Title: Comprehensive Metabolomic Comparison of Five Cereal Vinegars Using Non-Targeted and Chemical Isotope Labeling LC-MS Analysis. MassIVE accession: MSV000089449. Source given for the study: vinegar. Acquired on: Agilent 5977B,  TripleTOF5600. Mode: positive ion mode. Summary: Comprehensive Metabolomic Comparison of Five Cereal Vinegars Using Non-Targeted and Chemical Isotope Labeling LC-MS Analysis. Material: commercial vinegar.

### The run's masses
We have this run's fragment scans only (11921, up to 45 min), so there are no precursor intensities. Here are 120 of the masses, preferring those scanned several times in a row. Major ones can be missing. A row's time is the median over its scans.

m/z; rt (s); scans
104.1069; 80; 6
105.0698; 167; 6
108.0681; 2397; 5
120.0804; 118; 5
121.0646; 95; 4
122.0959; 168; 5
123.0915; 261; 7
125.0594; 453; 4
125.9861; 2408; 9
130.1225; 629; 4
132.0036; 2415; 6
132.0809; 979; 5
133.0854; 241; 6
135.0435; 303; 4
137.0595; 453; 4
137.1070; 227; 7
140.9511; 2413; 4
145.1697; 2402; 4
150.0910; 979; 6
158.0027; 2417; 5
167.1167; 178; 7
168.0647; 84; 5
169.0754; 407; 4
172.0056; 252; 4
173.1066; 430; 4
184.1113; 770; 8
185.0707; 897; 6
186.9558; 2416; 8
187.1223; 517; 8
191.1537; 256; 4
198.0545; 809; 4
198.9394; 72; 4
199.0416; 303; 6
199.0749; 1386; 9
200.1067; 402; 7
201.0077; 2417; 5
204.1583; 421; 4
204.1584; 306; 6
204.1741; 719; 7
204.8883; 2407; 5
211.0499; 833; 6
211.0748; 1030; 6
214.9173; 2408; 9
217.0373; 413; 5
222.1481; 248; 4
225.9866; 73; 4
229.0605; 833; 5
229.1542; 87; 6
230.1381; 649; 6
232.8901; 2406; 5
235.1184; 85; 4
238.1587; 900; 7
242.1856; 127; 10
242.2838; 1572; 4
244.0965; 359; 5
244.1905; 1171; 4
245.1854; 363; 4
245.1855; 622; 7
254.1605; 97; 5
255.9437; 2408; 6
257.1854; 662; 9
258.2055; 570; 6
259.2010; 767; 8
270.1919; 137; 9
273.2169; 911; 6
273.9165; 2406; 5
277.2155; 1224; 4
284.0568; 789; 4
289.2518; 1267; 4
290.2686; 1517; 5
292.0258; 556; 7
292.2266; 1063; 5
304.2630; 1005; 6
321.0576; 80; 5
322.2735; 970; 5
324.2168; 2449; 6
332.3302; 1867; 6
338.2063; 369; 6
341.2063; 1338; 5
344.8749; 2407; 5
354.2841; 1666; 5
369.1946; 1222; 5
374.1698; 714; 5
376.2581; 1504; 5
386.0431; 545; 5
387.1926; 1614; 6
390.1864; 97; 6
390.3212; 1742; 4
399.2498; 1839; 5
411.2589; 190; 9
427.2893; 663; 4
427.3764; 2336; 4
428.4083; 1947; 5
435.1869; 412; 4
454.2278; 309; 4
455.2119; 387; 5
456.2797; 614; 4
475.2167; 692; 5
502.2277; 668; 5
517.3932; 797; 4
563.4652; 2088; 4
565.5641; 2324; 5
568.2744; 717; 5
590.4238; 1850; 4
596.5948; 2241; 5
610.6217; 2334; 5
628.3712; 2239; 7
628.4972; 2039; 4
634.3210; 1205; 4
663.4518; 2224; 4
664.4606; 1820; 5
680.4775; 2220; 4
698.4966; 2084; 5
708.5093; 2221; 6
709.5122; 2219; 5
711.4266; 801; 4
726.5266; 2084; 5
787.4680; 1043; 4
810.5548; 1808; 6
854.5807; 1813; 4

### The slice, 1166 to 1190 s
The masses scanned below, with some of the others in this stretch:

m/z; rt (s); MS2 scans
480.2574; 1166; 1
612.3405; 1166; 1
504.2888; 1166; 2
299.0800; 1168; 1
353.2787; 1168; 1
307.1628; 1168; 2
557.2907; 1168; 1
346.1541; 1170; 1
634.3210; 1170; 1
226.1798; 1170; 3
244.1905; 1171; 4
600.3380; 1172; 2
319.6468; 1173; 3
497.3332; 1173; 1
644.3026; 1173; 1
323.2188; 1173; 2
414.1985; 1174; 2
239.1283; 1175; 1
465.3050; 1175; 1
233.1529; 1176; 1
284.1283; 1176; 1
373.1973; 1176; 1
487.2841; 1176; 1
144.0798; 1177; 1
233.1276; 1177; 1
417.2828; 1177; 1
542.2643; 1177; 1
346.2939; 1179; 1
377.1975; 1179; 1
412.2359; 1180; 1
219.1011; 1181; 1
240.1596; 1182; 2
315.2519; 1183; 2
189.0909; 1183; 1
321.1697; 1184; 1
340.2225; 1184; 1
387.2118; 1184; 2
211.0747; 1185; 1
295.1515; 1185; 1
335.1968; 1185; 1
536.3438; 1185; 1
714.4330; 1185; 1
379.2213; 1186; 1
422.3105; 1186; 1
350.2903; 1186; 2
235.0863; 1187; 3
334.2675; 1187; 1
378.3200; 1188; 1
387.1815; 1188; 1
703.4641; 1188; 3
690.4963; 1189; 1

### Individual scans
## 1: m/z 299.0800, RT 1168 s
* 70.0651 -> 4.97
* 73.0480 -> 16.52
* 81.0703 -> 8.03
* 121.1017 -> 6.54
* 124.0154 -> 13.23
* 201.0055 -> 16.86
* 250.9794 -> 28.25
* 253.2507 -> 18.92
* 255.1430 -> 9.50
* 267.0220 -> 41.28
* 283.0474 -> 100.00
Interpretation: Fragments with one fitting formula: 121.1017 C9H13+, 81.0703 C6H9+. Formula: undetermined. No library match.

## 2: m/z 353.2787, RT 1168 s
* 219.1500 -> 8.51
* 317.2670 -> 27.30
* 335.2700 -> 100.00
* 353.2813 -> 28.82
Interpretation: Tentative composition C20H37N2O3+.
Annotated peaks:
  335.2700: C20H35N2O2+ (loss of H2O)
  353.2813: C20H37N2O3+ (precursor)

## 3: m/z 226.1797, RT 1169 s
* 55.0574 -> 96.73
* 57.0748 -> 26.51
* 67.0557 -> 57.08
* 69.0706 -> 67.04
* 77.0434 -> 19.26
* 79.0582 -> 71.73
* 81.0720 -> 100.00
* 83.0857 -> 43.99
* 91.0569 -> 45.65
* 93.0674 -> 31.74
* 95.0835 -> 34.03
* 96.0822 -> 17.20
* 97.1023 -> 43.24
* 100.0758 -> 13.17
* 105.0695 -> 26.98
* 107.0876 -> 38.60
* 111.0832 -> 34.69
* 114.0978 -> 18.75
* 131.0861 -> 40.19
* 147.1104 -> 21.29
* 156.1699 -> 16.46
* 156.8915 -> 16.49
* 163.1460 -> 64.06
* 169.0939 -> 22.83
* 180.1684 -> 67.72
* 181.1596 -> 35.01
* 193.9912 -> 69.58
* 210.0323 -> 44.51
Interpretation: Composition C13H24NO2+; not identified further. A better scan would help confirm this. Some main peaks are unassigned, so the spectrum may be mixed.

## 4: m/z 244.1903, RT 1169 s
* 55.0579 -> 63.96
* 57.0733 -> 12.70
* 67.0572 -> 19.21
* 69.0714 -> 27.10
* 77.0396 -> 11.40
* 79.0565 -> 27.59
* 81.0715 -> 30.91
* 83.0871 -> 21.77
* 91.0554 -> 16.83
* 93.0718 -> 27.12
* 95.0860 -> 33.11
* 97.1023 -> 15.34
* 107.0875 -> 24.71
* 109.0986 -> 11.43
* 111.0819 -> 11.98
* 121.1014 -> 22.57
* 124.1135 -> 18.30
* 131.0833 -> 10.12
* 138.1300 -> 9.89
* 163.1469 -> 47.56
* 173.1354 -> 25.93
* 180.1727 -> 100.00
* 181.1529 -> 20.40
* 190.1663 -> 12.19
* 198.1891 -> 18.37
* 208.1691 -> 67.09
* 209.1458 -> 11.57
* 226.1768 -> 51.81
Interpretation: Composition C13H26NO3+; not identified further. A better scan would help confirm this.

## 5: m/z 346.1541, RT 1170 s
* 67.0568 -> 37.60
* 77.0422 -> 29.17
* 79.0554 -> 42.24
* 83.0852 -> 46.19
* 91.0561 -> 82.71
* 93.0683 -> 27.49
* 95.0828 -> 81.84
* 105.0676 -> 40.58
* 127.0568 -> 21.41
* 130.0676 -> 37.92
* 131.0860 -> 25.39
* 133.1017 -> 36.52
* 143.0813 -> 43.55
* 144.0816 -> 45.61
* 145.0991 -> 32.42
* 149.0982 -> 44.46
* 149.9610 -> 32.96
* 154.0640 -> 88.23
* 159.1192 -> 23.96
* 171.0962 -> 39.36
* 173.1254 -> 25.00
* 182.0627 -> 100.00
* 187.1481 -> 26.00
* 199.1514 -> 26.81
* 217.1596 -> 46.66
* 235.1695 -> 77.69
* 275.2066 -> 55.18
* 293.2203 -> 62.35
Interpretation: Fragments with one fitting formula: 144.0816 C10H10N+, 143.0813 C6H11N2O2+, 133.1017 C10H13+, 131.0860 C10H11+, 83.0852 C6H11+, 79.0554 C6H7+. Formula: undetermined. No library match.

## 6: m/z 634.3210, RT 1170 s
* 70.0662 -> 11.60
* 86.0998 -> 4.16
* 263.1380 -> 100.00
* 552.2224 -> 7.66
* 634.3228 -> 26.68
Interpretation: Tentative composition C34H44N5O7+.
Annotated peaks:
  70.0662: C4H8N+
  634.3228: C34H44N5O7+ (precursor)

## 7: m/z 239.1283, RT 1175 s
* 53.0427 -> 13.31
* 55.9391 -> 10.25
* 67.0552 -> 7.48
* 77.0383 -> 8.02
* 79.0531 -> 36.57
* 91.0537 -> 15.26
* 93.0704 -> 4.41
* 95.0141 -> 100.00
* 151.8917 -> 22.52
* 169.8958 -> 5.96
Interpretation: Fragments with one fitting formula: 91.0537 C7H7+, 77.0383 C6H5+, 67.0552 C5H7+. Formula: undetermined. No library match.

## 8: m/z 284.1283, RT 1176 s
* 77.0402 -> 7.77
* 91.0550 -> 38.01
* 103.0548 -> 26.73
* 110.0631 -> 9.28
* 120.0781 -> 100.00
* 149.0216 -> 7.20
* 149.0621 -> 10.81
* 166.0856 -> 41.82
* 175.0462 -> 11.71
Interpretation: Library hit: O=C(Cc1ccccc1)NC(Cc1ccccc1)C(=O)O; C17H17NO3; [M+H]+.
Annotated peaks:
  91.0550: C7H7+ benzyl/tropylium
  103.0548: C8H7+ (loss of C9H11NO3)
  166.0856: C9H12NO2+ from *NC(Cc1ccccc1)C(=O)O

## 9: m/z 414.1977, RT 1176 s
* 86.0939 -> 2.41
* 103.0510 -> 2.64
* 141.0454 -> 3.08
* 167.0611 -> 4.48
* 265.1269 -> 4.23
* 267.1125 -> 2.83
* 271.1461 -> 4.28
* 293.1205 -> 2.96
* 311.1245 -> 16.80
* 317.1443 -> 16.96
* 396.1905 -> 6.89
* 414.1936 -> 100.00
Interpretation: Neutral losses: H2O to 396.1905. Formula: undetermined. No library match.

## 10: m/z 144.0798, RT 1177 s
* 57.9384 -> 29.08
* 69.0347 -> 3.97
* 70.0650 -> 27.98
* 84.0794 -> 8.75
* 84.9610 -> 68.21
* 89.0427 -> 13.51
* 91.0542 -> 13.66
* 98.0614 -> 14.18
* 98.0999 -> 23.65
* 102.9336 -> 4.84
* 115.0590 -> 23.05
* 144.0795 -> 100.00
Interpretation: Tentative composition C10H10N+. This spectrum alone may not be enough to confirm it.

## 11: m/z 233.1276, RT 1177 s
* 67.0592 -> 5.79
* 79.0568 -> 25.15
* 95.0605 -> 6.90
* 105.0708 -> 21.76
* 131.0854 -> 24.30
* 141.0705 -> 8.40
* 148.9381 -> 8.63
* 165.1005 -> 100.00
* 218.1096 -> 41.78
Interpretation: Fragments with one fitting formula: 141.0705 C11H9+, 131.0854 C10H11+, 105.0708 C8H9+, 95.0605 C5H7N2+. Formula: undetermined. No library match.

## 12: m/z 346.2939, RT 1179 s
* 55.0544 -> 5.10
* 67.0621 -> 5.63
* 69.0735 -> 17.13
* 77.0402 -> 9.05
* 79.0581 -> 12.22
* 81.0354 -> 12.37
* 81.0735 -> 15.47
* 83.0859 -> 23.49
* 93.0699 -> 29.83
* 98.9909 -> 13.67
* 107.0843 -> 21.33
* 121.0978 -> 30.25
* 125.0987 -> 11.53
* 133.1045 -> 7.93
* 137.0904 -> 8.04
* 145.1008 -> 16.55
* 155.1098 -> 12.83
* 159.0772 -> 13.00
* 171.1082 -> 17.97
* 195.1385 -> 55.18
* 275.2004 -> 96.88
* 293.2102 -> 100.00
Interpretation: Fragments with one fitting formula: 145.1008 C11H13+, 93.0699 C7H9+, 83.0859 C6H11+, 55.0544 C4H7+. Formula: undetermined. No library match.

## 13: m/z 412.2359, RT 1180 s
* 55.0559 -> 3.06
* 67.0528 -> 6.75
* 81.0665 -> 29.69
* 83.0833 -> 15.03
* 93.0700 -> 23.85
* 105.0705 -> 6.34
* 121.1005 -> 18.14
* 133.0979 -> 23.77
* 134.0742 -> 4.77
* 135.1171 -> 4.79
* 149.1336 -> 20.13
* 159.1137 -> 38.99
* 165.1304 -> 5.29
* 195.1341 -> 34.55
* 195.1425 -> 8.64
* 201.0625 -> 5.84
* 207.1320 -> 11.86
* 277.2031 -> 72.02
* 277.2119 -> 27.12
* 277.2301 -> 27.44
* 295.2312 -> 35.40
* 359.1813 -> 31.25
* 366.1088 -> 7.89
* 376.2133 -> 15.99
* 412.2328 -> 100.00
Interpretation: Fragments with one fitting formula: 149.1336 C11H17+, 135.1171 C10H15+, 105.0705 C8H9+, 93.0700 C7H9+. Formula: undetermined. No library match.

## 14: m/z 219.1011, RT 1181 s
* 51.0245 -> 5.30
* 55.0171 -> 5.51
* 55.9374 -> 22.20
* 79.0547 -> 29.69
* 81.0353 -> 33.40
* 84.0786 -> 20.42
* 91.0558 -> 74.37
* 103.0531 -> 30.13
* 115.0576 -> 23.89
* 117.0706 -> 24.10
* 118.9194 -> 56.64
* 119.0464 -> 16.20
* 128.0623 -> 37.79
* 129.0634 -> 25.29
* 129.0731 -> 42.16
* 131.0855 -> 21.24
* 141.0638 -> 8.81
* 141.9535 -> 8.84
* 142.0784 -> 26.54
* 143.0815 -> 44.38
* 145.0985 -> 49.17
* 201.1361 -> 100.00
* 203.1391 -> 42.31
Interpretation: Composition C13H15O3+; not identified further. Some main peaks are unassigned, so the spectrum may be mixed.

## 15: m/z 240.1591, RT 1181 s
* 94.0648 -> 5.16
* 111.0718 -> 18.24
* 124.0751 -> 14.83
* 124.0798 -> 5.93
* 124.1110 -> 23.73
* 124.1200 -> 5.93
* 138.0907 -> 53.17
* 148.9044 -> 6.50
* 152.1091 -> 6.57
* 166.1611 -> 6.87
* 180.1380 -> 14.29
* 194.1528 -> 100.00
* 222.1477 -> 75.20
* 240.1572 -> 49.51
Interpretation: Likely formula C13H21NO3 ([M+H]+, ion C13H22NO3+).
Annotated peaks:
  94.0648: C6H8N+ (loss of C7H14O3)
  124.0751: C7H10NO+ (loss of C6H12O2)
  138.0907: C8H12NO+ (loss of C5H10O2)
  180.1380: C11H18NO+ (loss of C2H4O2)
  194.1528: C12H20NO+ (loss of CH2O2)
  222.1477: C13H20NO2+ (loss of H2O)
  240.1572: C13H22NO3+ (precursor)

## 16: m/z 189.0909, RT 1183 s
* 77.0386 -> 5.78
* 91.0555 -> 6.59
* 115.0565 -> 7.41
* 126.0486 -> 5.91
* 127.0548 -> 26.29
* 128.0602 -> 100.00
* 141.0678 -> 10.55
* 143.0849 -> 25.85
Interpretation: Fragments with one fitting formula: 127.0548 C10H7+, 77.0386 C6H5+. Formula: undetermined. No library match.

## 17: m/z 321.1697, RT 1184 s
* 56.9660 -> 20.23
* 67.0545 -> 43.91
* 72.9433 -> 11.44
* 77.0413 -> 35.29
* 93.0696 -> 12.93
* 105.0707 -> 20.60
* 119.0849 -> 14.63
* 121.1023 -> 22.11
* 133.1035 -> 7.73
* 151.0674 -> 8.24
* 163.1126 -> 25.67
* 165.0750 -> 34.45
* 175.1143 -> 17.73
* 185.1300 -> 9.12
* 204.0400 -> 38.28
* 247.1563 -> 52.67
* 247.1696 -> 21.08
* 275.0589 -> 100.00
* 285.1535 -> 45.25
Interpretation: Neutral losses: C2H2O3 to 247.1696, C6H10O4 to 175.1143. Fragments with one fitting formula: 163.1126 C11H15O+, 121.1023 C9H13+, 105.0707 C8H9+, 93.0696 C7H9+, 67.0545 C5H7+. Formula: undetermined. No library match.

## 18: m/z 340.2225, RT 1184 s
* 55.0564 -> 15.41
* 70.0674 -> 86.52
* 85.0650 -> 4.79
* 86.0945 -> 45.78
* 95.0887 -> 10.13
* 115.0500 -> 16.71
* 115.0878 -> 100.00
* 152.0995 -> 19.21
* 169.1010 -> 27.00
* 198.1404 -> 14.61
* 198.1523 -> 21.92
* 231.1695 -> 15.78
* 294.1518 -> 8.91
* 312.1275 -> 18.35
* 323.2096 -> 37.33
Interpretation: Tentative composition C17H30N3O4+. Some main peaks are unassigned, so the spectrum may be mixed.

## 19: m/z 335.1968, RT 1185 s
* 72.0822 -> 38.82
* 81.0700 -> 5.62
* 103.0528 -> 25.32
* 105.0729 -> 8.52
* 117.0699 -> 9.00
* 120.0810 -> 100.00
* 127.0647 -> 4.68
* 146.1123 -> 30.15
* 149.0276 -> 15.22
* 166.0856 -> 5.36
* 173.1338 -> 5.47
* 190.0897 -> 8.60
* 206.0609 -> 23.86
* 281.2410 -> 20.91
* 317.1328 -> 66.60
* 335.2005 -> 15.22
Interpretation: Fragments with one fitting formula: 173.1338 C13H17+, 120.0810 C8H10N+, 117.0699 C9H9+, 81.0700 C6H9+. Formula: undetermined. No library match.

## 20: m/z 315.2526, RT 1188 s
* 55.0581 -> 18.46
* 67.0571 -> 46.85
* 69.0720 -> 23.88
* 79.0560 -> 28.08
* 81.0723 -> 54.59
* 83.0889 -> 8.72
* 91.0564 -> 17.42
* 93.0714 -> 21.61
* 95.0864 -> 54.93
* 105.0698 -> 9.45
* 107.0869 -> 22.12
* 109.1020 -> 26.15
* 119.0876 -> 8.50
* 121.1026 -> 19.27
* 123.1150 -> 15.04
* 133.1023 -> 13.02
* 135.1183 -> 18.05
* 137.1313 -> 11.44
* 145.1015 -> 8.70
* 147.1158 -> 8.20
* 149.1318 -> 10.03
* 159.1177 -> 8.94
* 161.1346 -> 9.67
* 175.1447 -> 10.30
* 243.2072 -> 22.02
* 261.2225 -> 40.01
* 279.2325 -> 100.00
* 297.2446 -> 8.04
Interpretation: Composition C18H35O4+; not identified further. A better scan would help confirm this.

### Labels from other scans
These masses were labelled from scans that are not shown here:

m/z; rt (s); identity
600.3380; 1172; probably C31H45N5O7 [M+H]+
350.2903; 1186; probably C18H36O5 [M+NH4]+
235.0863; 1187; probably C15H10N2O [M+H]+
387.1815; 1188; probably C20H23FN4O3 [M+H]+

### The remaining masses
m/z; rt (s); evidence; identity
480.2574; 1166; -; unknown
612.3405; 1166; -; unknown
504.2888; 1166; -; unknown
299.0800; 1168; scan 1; unknown
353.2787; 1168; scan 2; tentatively C20H37N2O3+
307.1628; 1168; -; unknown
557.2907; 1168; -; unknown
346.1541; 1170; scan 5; unknown
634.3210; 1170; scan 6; tentatively C34H44N5O7+
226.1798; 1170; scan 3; probably C13H24NO2+ (the spectrum may be mixed)
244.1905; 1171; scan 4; probably C13H26NO3+
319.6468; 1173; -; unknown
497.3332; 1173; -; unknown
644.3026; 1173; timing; probably [M+2Na-H]+ of the molecule that gives 600.3380 (C31H45N5O7)
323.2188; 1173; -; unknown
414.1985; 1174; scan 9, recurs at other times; unknown (perhaps background, or a peak's tail)
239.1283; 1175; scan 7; unknown
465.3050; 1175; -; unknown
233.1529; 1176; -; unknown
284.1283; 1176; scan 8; putatively O=C(Cc1ccccc1)NC(Cc1ccccc1)C(=O)O, C17H17NO3 [M+H]+
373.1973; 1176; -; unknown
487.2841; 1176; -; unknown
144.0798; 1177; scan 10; tentatively C10H10N+
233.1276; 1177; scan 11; unknown
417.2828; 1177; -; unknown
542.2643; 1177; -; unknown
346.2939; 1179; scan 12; unknown
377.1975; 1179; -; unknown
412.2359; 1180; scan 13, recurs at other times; unknown (perhaps background, or a peak's tail)
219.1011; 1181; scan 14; probably C13H15O3+ (the spectrum may be mixed)
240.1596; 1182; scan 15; probably C13H21NO3 [M+H]+
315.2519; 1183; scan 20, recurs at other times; probably C18H35O4+ (perhaps background, or a peak's tail)
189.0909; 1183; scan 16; unknown
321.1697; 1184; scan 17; unknown
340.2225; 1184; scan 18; tentatively C17H30N3O4+ (the spectrum may be mixed)
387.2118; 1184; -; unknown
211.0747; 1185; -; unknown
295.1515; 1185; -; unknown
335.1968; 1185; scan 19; unknown
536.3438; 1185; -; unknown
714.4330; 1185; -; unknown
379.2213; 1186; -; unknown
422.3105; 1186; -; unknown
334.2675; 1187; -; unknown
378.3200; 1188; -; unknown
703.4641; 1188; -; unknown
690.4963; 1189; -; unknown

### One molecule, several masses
- At 1172 s, 2 masses probably come from one molecule, C31H45N5O7: 600.3380 [M+H]+ and 644.3026 [M+2Na-H]+.